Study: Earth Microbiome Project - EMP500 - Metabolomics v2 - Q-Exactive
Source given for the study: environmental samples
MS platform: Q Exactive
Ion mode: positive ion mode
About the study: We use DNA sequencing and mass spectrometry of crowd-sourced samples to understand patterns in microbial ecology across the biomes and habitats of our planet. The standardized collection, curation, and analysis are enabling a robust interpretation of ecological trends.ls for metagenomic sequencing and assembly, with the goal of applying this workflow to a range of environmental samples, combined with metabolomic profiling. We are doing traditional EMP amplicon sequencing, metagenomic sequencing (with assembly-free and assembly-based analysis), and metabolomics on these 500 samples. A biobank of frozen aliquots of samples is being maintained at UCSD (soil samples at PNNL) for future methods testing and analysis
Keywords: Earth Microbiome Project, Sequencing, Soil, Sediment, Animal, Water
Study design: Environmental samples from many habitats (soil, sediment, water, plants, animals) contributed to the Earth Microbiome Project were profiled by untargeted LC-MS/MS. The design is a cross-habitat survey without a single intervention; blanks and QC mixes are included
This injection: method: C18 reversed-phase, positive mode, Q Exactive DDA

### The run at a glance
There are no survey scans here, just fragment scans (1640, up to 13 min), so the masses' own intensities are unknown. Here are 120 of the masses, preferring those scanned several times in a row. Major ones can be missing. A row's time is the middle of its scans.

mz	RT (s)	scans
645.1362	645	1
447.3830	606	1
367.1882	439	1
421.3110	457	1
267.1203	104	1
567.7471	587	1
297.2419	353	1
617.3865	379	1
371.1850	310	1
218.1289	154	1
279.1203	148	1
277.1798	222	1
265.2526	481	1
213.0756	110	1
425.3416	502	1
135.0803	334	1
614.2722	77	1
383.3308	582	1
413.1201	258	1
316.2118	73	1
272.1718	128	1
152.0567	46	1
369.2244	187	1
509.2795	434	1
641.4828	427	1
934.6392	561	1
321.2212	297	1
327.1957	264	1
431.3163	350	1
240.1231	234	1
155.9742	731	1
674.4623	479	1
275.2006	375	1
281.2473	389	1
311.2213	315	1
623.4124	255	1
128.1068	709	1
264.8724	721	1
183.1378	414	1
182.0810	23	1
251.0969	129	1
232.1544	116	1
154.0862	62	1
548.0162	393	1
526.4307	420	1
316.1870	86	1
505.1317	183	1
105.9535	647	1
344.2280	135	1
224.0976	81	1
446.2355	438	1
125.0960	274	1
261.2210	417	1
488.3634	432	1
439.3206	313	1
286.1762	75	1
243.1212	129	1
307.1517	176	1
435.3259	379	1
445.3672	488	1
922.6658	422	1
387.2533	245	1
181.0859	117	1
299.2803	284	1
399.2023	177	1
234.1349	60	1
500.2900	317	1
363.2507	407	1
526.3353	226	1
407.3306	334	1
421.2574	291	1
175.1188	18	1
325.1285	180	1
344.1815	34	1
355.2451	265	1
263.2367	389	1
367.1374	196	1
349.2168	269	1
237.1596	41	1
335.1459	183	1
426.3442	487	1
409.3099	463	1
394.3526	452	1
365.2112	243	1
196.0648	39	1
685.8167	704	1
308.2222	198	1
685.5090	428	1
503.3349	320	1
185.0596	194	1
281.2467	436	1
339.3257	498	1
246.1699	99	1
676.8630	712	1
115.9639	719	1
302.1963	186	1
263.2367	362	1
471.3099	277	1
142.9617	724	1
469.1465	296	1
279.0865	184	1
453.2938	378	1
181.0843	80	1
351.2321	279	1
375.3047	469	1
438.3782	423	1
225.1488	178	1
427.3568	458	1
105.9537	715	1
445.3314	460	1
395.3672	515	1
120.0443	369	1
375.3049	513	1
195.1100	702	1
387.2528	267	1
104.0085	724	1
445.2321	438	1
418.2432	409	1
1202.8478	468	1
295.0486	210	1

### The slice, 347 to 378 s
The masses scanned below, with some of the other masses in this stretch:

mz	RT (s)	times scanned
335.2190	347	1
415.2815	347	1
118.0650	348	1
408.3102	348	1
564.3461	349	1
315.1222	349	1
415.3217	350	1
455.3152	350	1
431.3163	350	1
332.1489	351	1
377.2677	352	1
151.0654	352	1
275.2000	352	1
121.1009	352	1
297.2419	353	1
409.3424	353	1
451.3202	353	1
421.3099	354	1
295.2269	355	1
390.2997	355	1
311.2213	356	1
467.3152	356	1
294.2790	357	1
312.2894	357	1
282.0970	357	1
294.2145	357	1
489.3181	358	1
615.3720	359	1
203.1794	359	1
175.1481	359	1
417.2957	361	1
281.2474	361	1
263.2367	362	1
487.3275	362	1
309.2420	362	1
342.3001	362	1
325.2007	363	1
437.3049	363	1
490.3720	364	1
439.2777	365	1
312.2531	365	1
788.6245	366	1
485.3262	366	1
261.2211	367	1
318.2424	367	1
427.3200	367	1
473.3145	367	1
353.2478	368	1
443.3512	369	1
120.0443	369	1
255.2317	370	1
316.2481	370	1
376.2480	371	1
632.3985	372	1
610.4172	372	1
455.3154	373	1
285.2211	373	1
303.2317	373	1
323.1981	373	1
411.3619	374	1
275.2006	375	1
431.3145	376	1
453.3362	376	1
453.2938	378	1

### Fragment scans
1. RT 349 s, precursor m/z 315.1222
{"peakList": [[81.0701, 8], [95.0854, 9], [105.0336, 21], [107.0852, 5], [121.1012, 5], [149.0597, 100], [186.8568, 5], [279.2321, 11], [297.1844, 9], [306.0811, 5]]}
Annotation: [M+H]+ of C18H18O5, probably Diethylene glycol dibenzoate, O=C(OCCOCCOC(=O)c1ccccc1)c1ccccc1.
Peaks:
149.0597: C9H9O2+ (*CCOC(=O)c1ccccc1)
107.0852: C8H11+
105.0336: C7H5O+ benzoyl
95.0854: C7H11+
81.0701: C6H9+
Possible structures for C18H18O5 [M+H]+ (probability):
Diethylene glycol dibenzoate, O=C(OCCOCCOC(=O)c1ccccc1)c1ccccc1, p=71%
something else, p=29%

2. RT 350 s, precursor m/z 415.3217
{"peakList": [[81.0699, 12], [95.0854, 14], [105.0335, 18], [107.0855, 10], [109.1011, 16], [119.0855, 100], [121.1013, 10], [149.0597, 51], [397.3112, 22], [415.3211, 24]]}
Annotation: Composition C27H43O3+; not identified further. A better scan would help confirm this.
Peaks:
415.3211: C27H43O3+ precursor
149.0597: C9H9O2+
119.0855: C9H11+
109.1011: C8H13+
107.0855: C8H11+
105.0335: C7H5O+
95.0854: C7H11+
81.0699: C6H9+

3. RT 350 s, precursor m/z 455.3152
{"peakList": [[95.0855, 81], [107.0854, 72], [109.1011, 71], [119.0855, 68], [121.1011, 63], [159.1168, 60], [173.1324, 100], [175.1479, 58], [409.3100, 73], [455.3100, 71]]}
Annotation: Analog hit: enoxolone | CC1(C(=O)O)CCC2(C)CCC3(C)C(=CC(=O)C4C5(C)CCC(O)C(C)(C)C5CCC43C)C2C1 | [M+H-H2O]+ | delta +1.9793 | +O -CH2. That gives C29H43O4+. The link is tentative.
Peaks:
455.3100: C29H43O4+ precursor
409.3100: C28H41O2+
175.1479: C13H19+
173.1324: C13H17+
159.1168: C12H15+
119.0855: C9H11+
109.1011: C8H13+
107.0854: C8H11+
95.0855: C7H11+

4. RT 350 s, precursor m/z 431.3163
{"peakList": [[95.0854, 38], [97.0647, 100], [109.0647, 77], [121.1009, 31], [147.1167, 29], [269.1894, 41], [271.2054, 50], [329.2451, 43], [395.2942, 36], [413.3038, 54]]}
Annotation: Likely formula C27H42O4 ([M+H]+, ion C27H43O4+). Likely class: Steroids and steroid derivatives.
Peaks:
413.3038: C27H41O3+
395.2942: C27H39O2+
271.2054: C19H27O+
269.1894: C19H25O+
147.1167: C11H15+
109.0647: C7H9O+
97.0647: C6H9O+
95.0854: C7H11+

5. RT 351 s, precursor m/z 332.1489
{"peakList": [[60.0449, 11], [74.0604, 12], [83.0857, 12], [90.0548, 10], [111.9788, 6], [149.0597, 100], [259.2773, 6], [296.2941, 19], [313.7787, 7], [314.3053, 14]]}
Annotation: Comes out with scan 1, and the two masses fit one molecule, C18H18O5, as [M+H]+ there and [M+NH4]+ here. So this ion is probably C18H22NO5+.
Peaks:
149.0597: C9H9O2+
90.0548: C3H8NO2+
83.0857: C6H11+
74.0604: C3H8NO+
60.0449: C2H6NO+

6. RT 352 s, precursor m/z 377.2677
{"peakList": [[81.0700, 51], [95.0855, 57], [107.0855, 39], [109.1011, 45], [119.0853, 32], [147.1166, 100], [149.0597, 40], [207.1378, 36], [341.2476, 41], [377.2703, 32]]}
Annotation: Tentative composition C23H37O4+.
Peaks:
377.2703: C23H37O4+ precursor
341.2476: C23H33O2+
207.1378: C13H19O2+
149.0597: C9H9O2+
147.1166: C11H15+
119.0853: C9H11+
109.1011: C8H13+
107.0855: C8H11+
95.0855: C7H11+
81.0700: C6H9+

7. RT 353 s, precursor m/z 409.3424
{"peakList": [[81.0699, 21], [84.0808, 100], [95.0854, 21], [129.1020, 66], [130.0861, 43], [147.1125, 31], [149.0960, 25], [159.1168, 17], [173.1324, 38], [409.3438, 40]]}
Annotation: Likely formula C24H44N2O3 ([M+H]+, ion C24H45N2O3+). Likely class: Carboxylic acids and derivatives. A better scan would help confirm this.
Peaks:
409.3438: C24H45N2O3+ precursor
173.1324: C13H17+
159.1168: C12H15+
149.0960: C10H13O+
147.1125: C6H15N2O2+
130.0861: C6H12NO2+
129.1020: C6H13N2O+
95.0854: C7H11+
84.0808: C5H10N+
81.0699: C6H9+

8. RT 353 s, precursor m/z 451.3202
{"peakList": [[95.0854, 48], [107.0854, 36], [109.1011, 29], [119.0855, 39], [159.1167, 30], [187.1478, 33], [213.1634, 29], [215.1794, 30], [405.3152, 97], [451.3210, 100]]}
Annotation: Composition C30H43O3+; not identified further. Likely class: Prenol lipids.
Peaks:
451.3210: C30H43O3+ precursor
405.3152: C29H41O+
215.1794: C16H23+
213.1634: C16H21+
187.1478: C14H19+
159.1167: C12H15+
119.0855: C9H11+
109.1011: C8H13+
107.0854: C8H11+
95.0854: C7H11+

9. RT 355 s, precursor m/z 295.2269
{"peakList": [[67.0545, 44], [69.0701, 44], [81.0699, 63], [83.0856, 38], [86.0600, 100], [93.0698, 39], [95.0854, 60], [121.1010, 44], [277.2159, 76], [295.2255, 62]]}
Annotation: Composition C18H31O3+; not identified further.
Peaks:
295.2255: C18H31O3+ precursor
277.2159: C18H29O2+
95.0854: C7H11+
93.0698: C7H9+
83.0856: C6H11+
81.0699: C6H9+
69.0701: C5H9+
67.0545: C5H7+

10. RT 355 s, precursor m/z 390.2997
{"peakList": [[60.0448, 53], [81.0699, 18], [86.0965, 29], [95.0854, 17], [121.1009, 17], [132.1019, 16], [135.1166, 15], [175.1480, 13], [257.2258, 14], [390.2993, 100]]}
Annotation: Likely formula C24H39NO3 ([M+H]+, ion C24H40NO3+). Likely class: Steroids and steroid derivatives.
Peaks:
390.2993: C24H40NO3+ precursor
257.2258: C19H29+
175.1480: C13H19+
135.1166: C10H15+
132.1019: C6H14NO2+
95.0854: C7H11+
86.0965: C5H12N+
81.0699: C6H9+
60.0448: C2H6NO+

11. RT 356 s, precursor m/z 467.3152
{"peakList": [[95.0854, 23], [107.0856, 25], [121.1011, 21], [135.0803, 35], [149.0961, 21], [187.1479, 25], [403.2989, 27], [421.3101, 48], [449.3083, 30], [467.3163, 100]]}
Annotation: Tentative composition C30H43O4+. A better scan would help confirm this.
Peaks:
467.3163: C30H43O4+ precursor
421.3101: C29H41O2+
403.2989: C29H39O+
187.1479: C14H19+
149.0961: C10H13O+
135.0803: C9H11O+
107.0856: C8H11+
95.0854: C7H11+

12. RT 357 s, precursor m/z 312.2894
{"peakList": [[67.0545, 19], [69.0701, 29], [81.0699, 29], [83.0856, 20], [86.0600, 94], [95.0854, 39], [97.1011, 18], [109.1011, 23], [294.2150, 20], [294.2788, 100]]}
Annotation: Tentatively the lipid SPB 19:2;O2 (C19H37NO2, [M+H]+).
Peaks:
294.2788: C19H36NO+
109.1011: C8H13+
97.1011: C7H13+
95.0854: C7H11+
86.0600: C4H8NO+
83.0856: C6H11+
81.0699: C6H9+
69.0701: C5H9+
67.0545: C5H7+

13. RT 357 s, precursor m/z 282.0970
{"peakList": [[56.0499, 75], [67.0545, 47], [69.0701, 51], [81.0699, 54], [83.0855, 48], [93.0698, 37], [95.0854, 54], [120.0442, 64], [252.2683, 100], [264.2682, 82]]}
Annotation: Tentative composition C13H16NO6+. This spectrum alone may not be enough to confirm it.
Peaks:
120.0442: C7H6NO+
95.0854: C7H11+
93.0698: C7H9+
83.0855: C6H11+
81.0699: C6H9+
69.0701: C5H9+
67.0545: C5H7+
56.0499: C3H6N+

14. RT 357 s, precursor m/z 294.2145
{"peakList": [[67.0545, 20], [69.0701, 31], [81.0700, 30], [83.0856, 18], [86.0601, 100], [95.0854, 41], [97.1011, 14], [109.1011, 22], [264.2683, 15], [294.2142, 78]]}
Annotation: Tentative composition C18H29O3+. What was isolated is the M+1 isotope of that ion.

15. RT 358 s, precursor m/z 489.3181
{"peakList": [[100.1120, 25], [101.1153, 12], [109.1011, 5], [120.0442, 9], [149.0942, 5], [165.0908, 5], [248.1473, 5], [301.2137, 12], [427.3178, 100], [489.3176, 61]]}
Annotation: Tentative composition C27H46NaO6+.
Peaks:
489.3176: C27H46NaO6+ precursor
427.3178: C26H44NaO3+
301.2137: C18H30NaO2+
165.0908: C10H13O2+
149.0942: C8H14NaO+
109.1011: C8H13+

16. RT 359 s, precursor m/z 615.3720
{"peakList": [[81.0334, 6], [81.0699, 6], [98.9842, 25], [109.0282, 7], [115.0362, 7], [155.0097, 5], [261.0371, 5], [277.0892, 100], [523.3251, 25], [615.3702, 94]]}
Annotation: Tentative composition C30H56NaO11+.
Peaks:
615.3702: C30H56NaO11+ precursor
277.0892: C9H18NaO8+
115.0362: C3H8NaO3+
109.0282: C6H5O2+
81.0699: C6H9+
81.0334: C5H5O+

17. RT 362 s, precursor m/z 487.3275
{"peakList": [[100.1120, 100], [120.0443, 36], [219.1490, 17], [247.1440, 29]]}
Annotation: Likely formula C27H42N4O4 ([M+H]+, ion C27H43N4O4+).
Peaks:
247.1440: C14H19N2O2+
219.1490: C13H19N2O+
120.0443: C7H6NO+
100.1120: C6H14N+

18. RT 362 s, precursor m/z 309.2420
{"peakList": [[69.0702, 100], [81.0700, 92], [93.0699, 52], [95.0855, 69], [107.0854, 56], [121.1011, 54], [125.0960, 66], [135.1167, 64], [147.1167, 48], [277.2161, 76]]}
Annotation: Tentatively the lipid FA 18:3;O methyl ester (C19H32O3, [M+H]+).
Peaks:
277.2161: C18H29O2+
147.1167: C11H15+
135.1167: C10H15+
125.0960: C8H13O+
107.0854: C8H11+
95.0855: C7H11+
93.0699: C7H9+
81.0700: C6H9+
69.0702: C5H9+

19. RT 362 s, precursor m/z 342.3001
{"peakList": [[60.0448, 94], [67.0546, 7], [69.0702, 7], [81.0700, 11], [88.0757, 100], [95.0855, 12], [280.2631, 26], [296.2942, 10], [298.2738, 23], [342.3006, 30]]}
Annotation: Tentative composition C20H40NO3+.
Peaks:
342.3006: C20H40NO3+ precursor
298.2738: C18H36NO2+
296.2942: C19H38NO+
280.2631: C18H34NO+
95.0855: C7H11+
88.0757: C4H10NO+
81.0700: C6H9+
69.0702: C5H9+
67.0546: C5H7+
60.0448: C2H6NO+

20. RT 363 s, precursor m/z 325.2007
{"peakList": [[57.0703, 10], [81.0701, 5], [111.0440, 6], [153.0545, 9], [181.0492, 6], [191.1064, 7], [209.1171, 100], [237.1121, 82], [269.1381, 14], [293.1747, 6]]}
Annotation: Likely formula C18H28O5 ([M+H]+, ion C18H29O5+).
Peaks:
293.1747: C17H25O4+
269.1381: C14H21O5+
237.1121: C13H17O4+
209.1171: C12H17O3+
191.1064: C12H15O2+
181.0492: C9H9O4+
153.0545: C8H9O3+
111.0440: C6H7O2+
81.0701: C6H9+
57.0703: C4H9+

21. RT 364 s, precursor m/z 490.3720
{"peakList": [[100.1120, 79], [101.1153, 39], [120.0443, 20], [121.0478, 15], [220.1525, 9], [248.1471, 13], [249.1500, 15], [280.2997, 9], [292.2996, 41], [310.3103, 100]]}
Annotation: Ranked ion formulas (unconfirmed): C26H52NO7+, score 0.61. The first would be C26H51NO7 as [M+H]+. Assuming C26H52NO7+: fragment formulas: 310.3103 C20H40NO+, 292.2996 C20H38N+, 280.2997 C19H38N+, 120.0443 C7H6NO+, 100.1120 C6H14N+. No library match.

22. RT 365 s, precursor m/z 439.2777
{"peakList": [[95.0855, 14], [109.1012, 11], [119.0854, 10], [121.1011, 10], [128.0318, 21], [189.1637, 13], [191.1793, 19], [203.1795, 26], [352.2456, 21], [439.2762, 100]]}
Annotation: Tentative composition C21H40N2NaO6+. A better scan would help confirm this.
Peaks:
439.2762: C21H40N2NaO6+ precursor
352.2456: C18H35NNaO4+
203.1795: C15H23+
191.1793: C14H23+
189.1637: C14H21+
128.0318: C3H7NNaO3+
119.0854: C9H11+
109.1012: C8H13+
95.0855: C7H11+

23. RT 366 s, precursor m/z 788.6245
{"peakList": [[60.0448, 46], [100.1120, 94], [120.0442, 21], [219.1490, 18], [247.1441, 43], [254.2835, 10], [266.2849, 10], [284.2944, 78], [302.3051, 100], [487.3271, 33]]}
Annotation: Small ions: 100.1120 C6H14N+, 60.0448 C2H6NO+. No formula scored well. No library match.

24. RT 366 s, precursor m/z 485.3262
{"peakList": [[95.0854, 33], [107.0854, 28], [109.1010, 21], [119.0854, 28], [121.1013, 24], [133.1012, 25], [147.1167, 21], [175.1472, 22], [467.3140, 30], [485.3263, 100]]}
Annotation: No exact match. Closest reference: enoxolone, CC1(C(=O)O)CCC2(C)CCC3(C)C(=CC(=O)C4C5(C)CCC(O)C(C)(C)C5CCC43C)C2C1 ([M+H-H2O]+ 453.3363), shifted by +31.9898 (+O2). Ion formula C30H45O5+. Suggests two more oxygens. The scaffold is a hypothesis.
Peaks:
485.3263: C30H45O5+ precursor
467.3140: C30H43O4+
175.1472: C13H19+
147.1167: C11H15+
133.1012: C10H13+
119.0854: C9H11+
109.1010: C8H13+
107.0854: C8H11+
95.0854: C7H11+

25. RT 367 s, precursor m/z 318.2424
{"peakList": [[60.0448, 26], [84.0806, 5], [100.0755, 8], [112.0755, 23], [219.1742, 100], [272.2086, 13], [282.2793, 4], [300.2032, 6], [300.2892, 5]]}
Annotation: Likely formula C20H31NO2 ([M+H]+, ion C20H32NO2+).
Peaks:
219.1742: C15H23O+
112.0755: C6H10NO+
100.0755: C5H10NO+
84.0806: C5H10N+
60.0448: C2H6NO+

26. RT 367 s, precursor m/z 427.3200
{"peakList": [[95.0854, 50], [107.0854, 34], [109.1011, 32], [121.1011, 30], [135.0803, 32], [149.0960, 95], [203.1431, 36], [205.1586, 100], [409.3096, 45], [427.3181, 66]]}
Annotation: Level 3: related to the [M+H-H2O]+ ion of Asiatic Acid, CC1CCC2(C(=O)O)CCC3(C)C(=CCC4C5(C)CC(O)C(O)C(C)(CO)C5CCC43C)C2C1C, with -C2H4O (-44.0262 Da). That gives C28H43O3+. Treat the relationship as a lead only.
Peaks:
427.3181: C28H43O3+ precursor
409.3096: C28H41O2+
205.1586: C14H21O+
203.1431: C14H19O+
109.1011: C8H13+
107.0854: C8H11+
95.0854: C7H11+

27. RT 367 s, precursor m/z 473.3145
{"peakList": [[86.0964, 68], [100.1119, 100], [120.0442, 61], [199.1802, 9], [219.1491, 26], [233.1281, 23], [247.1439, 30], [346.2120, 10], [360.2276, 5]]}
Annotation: Small ions: 100.1119 C6H14N+, 86.0964 C5H12N+. Often a marker: 86.0964 (leucine or isoleucine immonium); isomers are possible. No formula scored well. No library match.

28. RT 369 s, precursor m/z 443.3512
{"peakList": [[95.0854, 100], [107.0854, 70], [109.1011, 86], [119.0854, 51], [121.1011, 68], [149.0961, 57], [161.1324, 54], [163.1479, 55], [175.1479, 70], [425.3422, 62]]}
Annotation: Level 3: related to the [M+H]+ ion of Soyaspongenol C, CC1(C)C=CC2(C)CCC3(C)C(=CCC4C5(C)CCC(O)C(C)(CO)C5CCC43C)C2C1, with +O -CH2 (+1.9793 Da). Likely C29H46O3, observed as [M+H]+. The formula is firmer than the structure.
Peaks:
425.3422: C29H45O2+
175.1479: C13H19+
163.1479: C12H19+
161.1324: C12H17+
149.0961: C10H13O+
119.0854: C9H11+
109.1011: C8H13+
107.0854: C8H11+
95.0854: C7H11+

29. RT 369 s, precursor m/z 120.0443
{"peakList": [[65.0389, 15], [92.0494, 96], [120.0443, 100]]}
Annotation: [M+H-H2O]+ of C7H7NO2; probably 2-Aminobenzoic acid, Nc1ccccc1C(=O)O or a near isomer.
Peaks:
120.0443: C7H6NO+ precursor
92.0494: C6H6N+
65.0389: C5H5+
Possible structures for C7H7NO2 [M+H-H2O]+ (probability):
2-Aminobenzoic acid, Nc1ccccc1C(=O)O, p=47%
something else, p=53%

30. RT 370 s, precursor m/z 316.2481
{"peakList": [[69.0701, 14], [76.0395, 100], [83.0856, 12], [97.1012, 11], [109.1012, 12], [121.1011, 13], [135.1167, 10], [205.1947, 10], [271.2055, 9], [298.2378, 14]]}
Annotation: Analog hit: 3-hydroxytetradecanoyl glycine | CCCCCCCCCCCC(O)CC(=O)NCC(=O)O | [M+H]+ | delta +14.0157 | +CH2. That gives C17H33NO4 ([M+H]+). Reads as one more CH2 (methylated form or homolog).
Peaks:
298.2378: C17H32NO3+
205.1947: C15H25+
135.1167: C10H15+
109.1012: C8H13+
97.1012: C7H13+
83.0856: C6H11+
76.0395: C2H6NO2+
69.0701: C5H9+

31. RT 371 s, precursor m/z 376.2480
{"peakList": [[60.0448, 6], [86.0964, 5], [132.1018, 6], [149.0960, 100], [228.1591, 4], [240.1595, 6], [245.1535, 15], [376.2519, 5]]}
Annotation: Composition C22H34NO4+; not identified further. Likely class: Carboxylic acids and derivatives.
Peaks:
376.2519: C22H34NO4+ precursor
245.1535: C16H21O2+
240.1595: C13H22NO3+
228.1591: C12H22NO3+
149.0960: C10H13O+
132.1018: C6H14NO2+
86.0964: C5H12N+
60.0448: C2H6NO+

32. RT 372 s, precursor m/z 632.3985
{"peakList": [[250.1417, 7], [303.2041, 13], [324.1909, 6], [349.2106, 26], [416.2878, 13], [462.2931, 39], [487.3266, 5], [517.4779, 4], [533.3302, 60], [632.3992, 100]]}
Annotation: Likely formula C31H55N5O7 ([M+Na]+, ion C31H55N5NaO7+). Likely class: Peptidomimetics.
Peaks:
632.3992: C31H55N5NaO7+ precursor
533.3302: C26H46N4NaO6+
324.1909: C16H26N3O4+
303.2041: C16H28N2NaO2+
250.1417: C12H21NNaO3+
Possible structures for C31H55N5O7 [M+Na]+ (probability):
CCCCCCCC1CC(=O)NCC(=O)NC(C(C)C)C(=O)NC(CC(C)C)C(=O)NC(C)C(=O)NC(C(C)C)C(=O)O1, p=16%
CCC(C)C1NC(=O)C(CC(C)C)OC(=O)C(C(C)C)NC(=O)C(C)NC(=O)C(C(C)CC)NC(=O)C(C(C)C)NC1=O (in silico), p=3%
CCCCCC(C)C1CC(=O)NCC(=O)NC(C(C)C)C(=O)NC(CC(C)C)C(=O)NC(C)C(=O)NC(C(C)C)C(=O)O1 (in silico), p=3%
something else, p=78%

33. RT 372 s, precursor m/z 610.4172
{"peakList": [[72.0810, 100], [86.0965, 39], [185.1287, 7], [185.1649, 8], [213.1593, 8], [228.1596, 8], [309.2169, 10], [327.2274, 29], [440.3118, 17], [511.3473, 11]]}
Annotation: Elutes with scan 32, and together they fit one molecule, C31H55N5O7, as [M+Na]+ there and [M+H]+ here. That would make the ion C31H56N5O7+.
Peaks:
511.3473: C26H47N4O6+
440.3118: C23H42N3O5+
327.2274: C17H31N2O4+
309.2169: C17H29N2O3+
228.1596: C12H22NO3+
213.1593: C11H21N2O2+
185.1649: C10H21N2O+
185.1287: C9H17N2O2+
86.0965: C5H12N+
72.0810: C4H10N+
Possible structures for C31H55N5O7 [M+H]+ (probability):
CCCCCCCC1CC(=O)NCC(=O)NC(C(C)C)C(=O)NC(CC(C)C)C(=O)NC(C)C(=O)NC(C(C)C)C(=O)O1, p=13%
something else, p=87%

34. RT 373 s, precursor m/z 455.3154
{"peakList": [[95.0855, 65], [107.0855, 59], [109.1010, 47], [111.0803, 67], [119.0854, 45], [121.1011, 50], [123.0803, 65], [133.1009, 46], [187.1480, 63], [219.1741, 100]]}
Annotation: Composition C29H43O4+; not identified further.
Peaks:
219.1741: C15H23O+
187.1480: C14H19+
133.1009: C10H13+
123.0803: C8H11O+
119.0854: C9H11+
111.0803: C7H11O+
109.1010: C8H13+
107.0855: C8H11+
95.0855: C7H11+

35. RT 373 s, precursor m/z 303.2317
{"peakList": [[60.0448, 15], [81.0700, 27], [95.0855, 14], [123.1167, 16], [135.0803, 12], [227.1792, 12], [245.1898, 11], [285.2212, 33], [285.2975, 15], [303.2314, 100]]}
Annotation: Composition C20H31O2+; not identified further.
Peaks:
303.2314: C20H31O2+ precursor
285.2212: C20H29O+
245.1898: C17H25O+
227.1792: C17H23+
135.0803: C9H11O+
123.1167: C9H15+
95.0855: C7H11+
81.0700: C6H9+

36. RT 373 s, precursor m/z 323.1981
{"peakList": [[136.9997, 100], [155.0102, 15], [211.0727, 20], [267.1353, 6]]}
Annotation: [M+H]+ of C15H31O5P, probably butyl 3-dibutoxyphosphorylpropanoate, CCCCOC(=O)CCP(=O)(OCCCC)OCCCC. Likely class: Organic phosphonic acids and derivatives.
Peaks:
267.1353: C11H24O5P+
211.0727: C7H16O5P+
155.0102: C3H8O5P+
136.9997: C3H6O4P+
Possible structures for C15H31O5P [M+H]+ (probability):
butyl 3-dibutoxyphosphorylpropanoate, CCCCOC(=O)CCP(=O)(OCCCC)OCCCC, p=73%
something else, p=27%

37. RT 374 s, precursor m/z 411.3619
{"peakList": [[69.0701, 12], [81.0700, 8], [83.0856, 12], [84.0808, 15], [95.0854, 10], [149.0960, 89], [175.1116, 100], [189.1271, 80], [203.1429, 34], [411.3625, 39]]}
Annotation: Small ions: 149.0960 C10H13O+, 95.0854 C7H11+, 84.0808 C5H10N+, 83.0856 C6H11+, 81.0700 C6H9+, 69.0701 C5H9+. No formula scored well. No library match.

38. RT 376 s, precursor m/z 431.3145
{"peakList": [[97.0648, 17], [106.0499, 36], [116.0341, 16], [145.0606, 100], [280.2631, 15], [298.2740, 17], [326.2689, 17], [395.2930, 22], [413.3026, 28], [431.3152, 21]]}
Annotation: Composition C27H43O4+; not identified further. A better scan would help confirm this. Much of the strong signal is not assigned to this ion.

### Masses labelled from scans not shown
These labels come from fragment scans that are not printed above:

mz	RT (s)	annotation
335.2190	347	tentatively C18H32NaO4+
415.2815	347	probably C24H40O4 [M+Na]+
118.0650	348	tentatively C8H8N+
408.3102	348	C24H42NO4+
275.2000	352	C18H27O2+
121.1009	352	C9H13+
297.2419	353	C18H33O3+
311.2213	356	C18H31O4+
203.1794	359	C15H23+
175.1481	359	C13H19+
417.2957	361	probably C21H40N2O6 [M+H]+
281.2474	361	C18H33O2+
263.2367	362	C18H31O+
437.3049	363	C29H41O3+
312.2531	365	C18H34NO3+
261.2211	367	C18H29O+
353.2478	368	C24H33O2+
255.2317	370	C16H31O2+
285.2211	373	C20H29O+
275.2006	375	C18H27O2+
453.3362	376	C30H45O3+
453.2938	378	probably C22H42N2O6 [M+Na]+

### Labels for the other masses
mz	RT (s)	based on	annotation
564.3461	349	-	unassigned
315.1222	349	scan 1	likely Diethylene glycol dibenzoate, C18H18O5 [M+H]+, usually a lab contaminant
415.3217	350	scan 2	probably C27H43O3+
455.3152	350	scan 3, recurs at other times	C29H43O4+ (perhaps background, or a peak's tail)
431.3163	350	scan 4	probably C27H42O4 [M+H]+
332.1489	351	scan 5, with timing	probably [M+NH4]+ of the molecule that gives 315.1222 (likely Diethylene glycol dibenzoate), usually a lab contaminant
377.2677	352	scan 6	tentatively C23H37O4+
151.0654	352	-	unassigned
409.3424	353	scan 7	probably C24H44N2O3 [M+H]+
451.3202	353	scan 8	C30H43O3+
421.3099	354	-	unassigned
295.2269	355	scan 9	C18H31O3+
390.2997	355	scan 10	probably C24H39NO3 [M+H]+
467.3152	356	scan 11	tentatively C30H43O4+
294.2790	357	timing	probably [M+H-H2O]+ of the molecule that gives 312.2894 (tentatively SPB 19:2;O2)
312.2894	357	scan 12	tentatively SPB 19:2;O2, C19H37NO2 [M+H]+
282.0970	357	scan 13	tentatively C13H16NO6+
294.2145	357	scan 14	perhaps an isotope peak of C18H29O3+
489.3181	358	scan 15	tentatively C27H46NaO6+
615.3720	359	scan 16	tentatively C30H56NaO11+
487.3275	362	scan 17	probably C27H42N4O4 [M+H]+
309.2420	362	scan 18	tentatively FA 18:3;O methyl ester, C19H32O3 [M+H]+
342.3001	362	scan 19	tentatively C20H40NO3+
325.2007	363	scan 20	probably C18H28O5 [M+H]+
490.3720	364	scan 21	unassigned
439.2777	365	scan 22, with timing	probably [M+Na]+ of the molecule that gives 417.2957 (C21H40N2O6)
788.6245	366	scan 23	unassigned
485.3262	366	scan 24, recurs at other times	C30H45O5+ (perhaps background, or a peak's tail)
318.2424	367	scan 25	probably C20H31NO2 [M+H]+
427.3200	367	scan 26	C28H43O3+
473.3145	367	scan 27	unassigned
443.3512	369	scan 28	probably C29H46O3 [M+H]+
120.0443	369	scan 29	likely 2-Aminobenzoic acid or an isomer, C7H7NO2 [M+H-H2O]+
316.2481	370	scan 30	probably C17H33NO4 [M+H]+
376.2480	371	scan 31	C22H34NO4+
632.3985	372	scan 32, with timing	probably [M+Na]+ of the molecule that gives 610.4172 (C31H55N5O7)
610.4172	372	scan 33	probably C31H55N5O7 [M+H]+
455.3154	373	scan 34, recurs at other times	C29H43O4+ (perhaps background, or a peak's tail)
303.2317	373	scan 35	C20H31O2+
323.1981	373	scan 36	likely butyl 3-dibutoxyphosphorylpropanoate, C15H31O5P [M+H]+, usually a lab contaminant
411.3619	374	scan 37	unassigned
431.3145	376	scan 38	probably C27H43O4+ (the spectrum may be mixed)

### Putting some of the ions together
- At 349 s, 2 masses probably come from one molecule, likely Diethylene glycol dibenzoate (C18H18O5), usually a lab contaminant: 315.1222 [M+H]+ and 332.1489 [M+NH4]+.
- At 357 s, 2 masses probably come from one molecule, tentatively SPB 19:2;O2 (C19H37NO2): 312.2894 [M+H]+ and 294.2790 [M+H-H2O]+.
- At 361 s, 2 masses probably come from one molecule, C21H40N2O6: 417.2957 [M+H]+ and 439.2777 [M+Na]+.
- At 372 s, 2 masses probably come from one molecule, C31H55N5O7: 610.4172 [M+H]+ and 632.3985 [M+Na]+.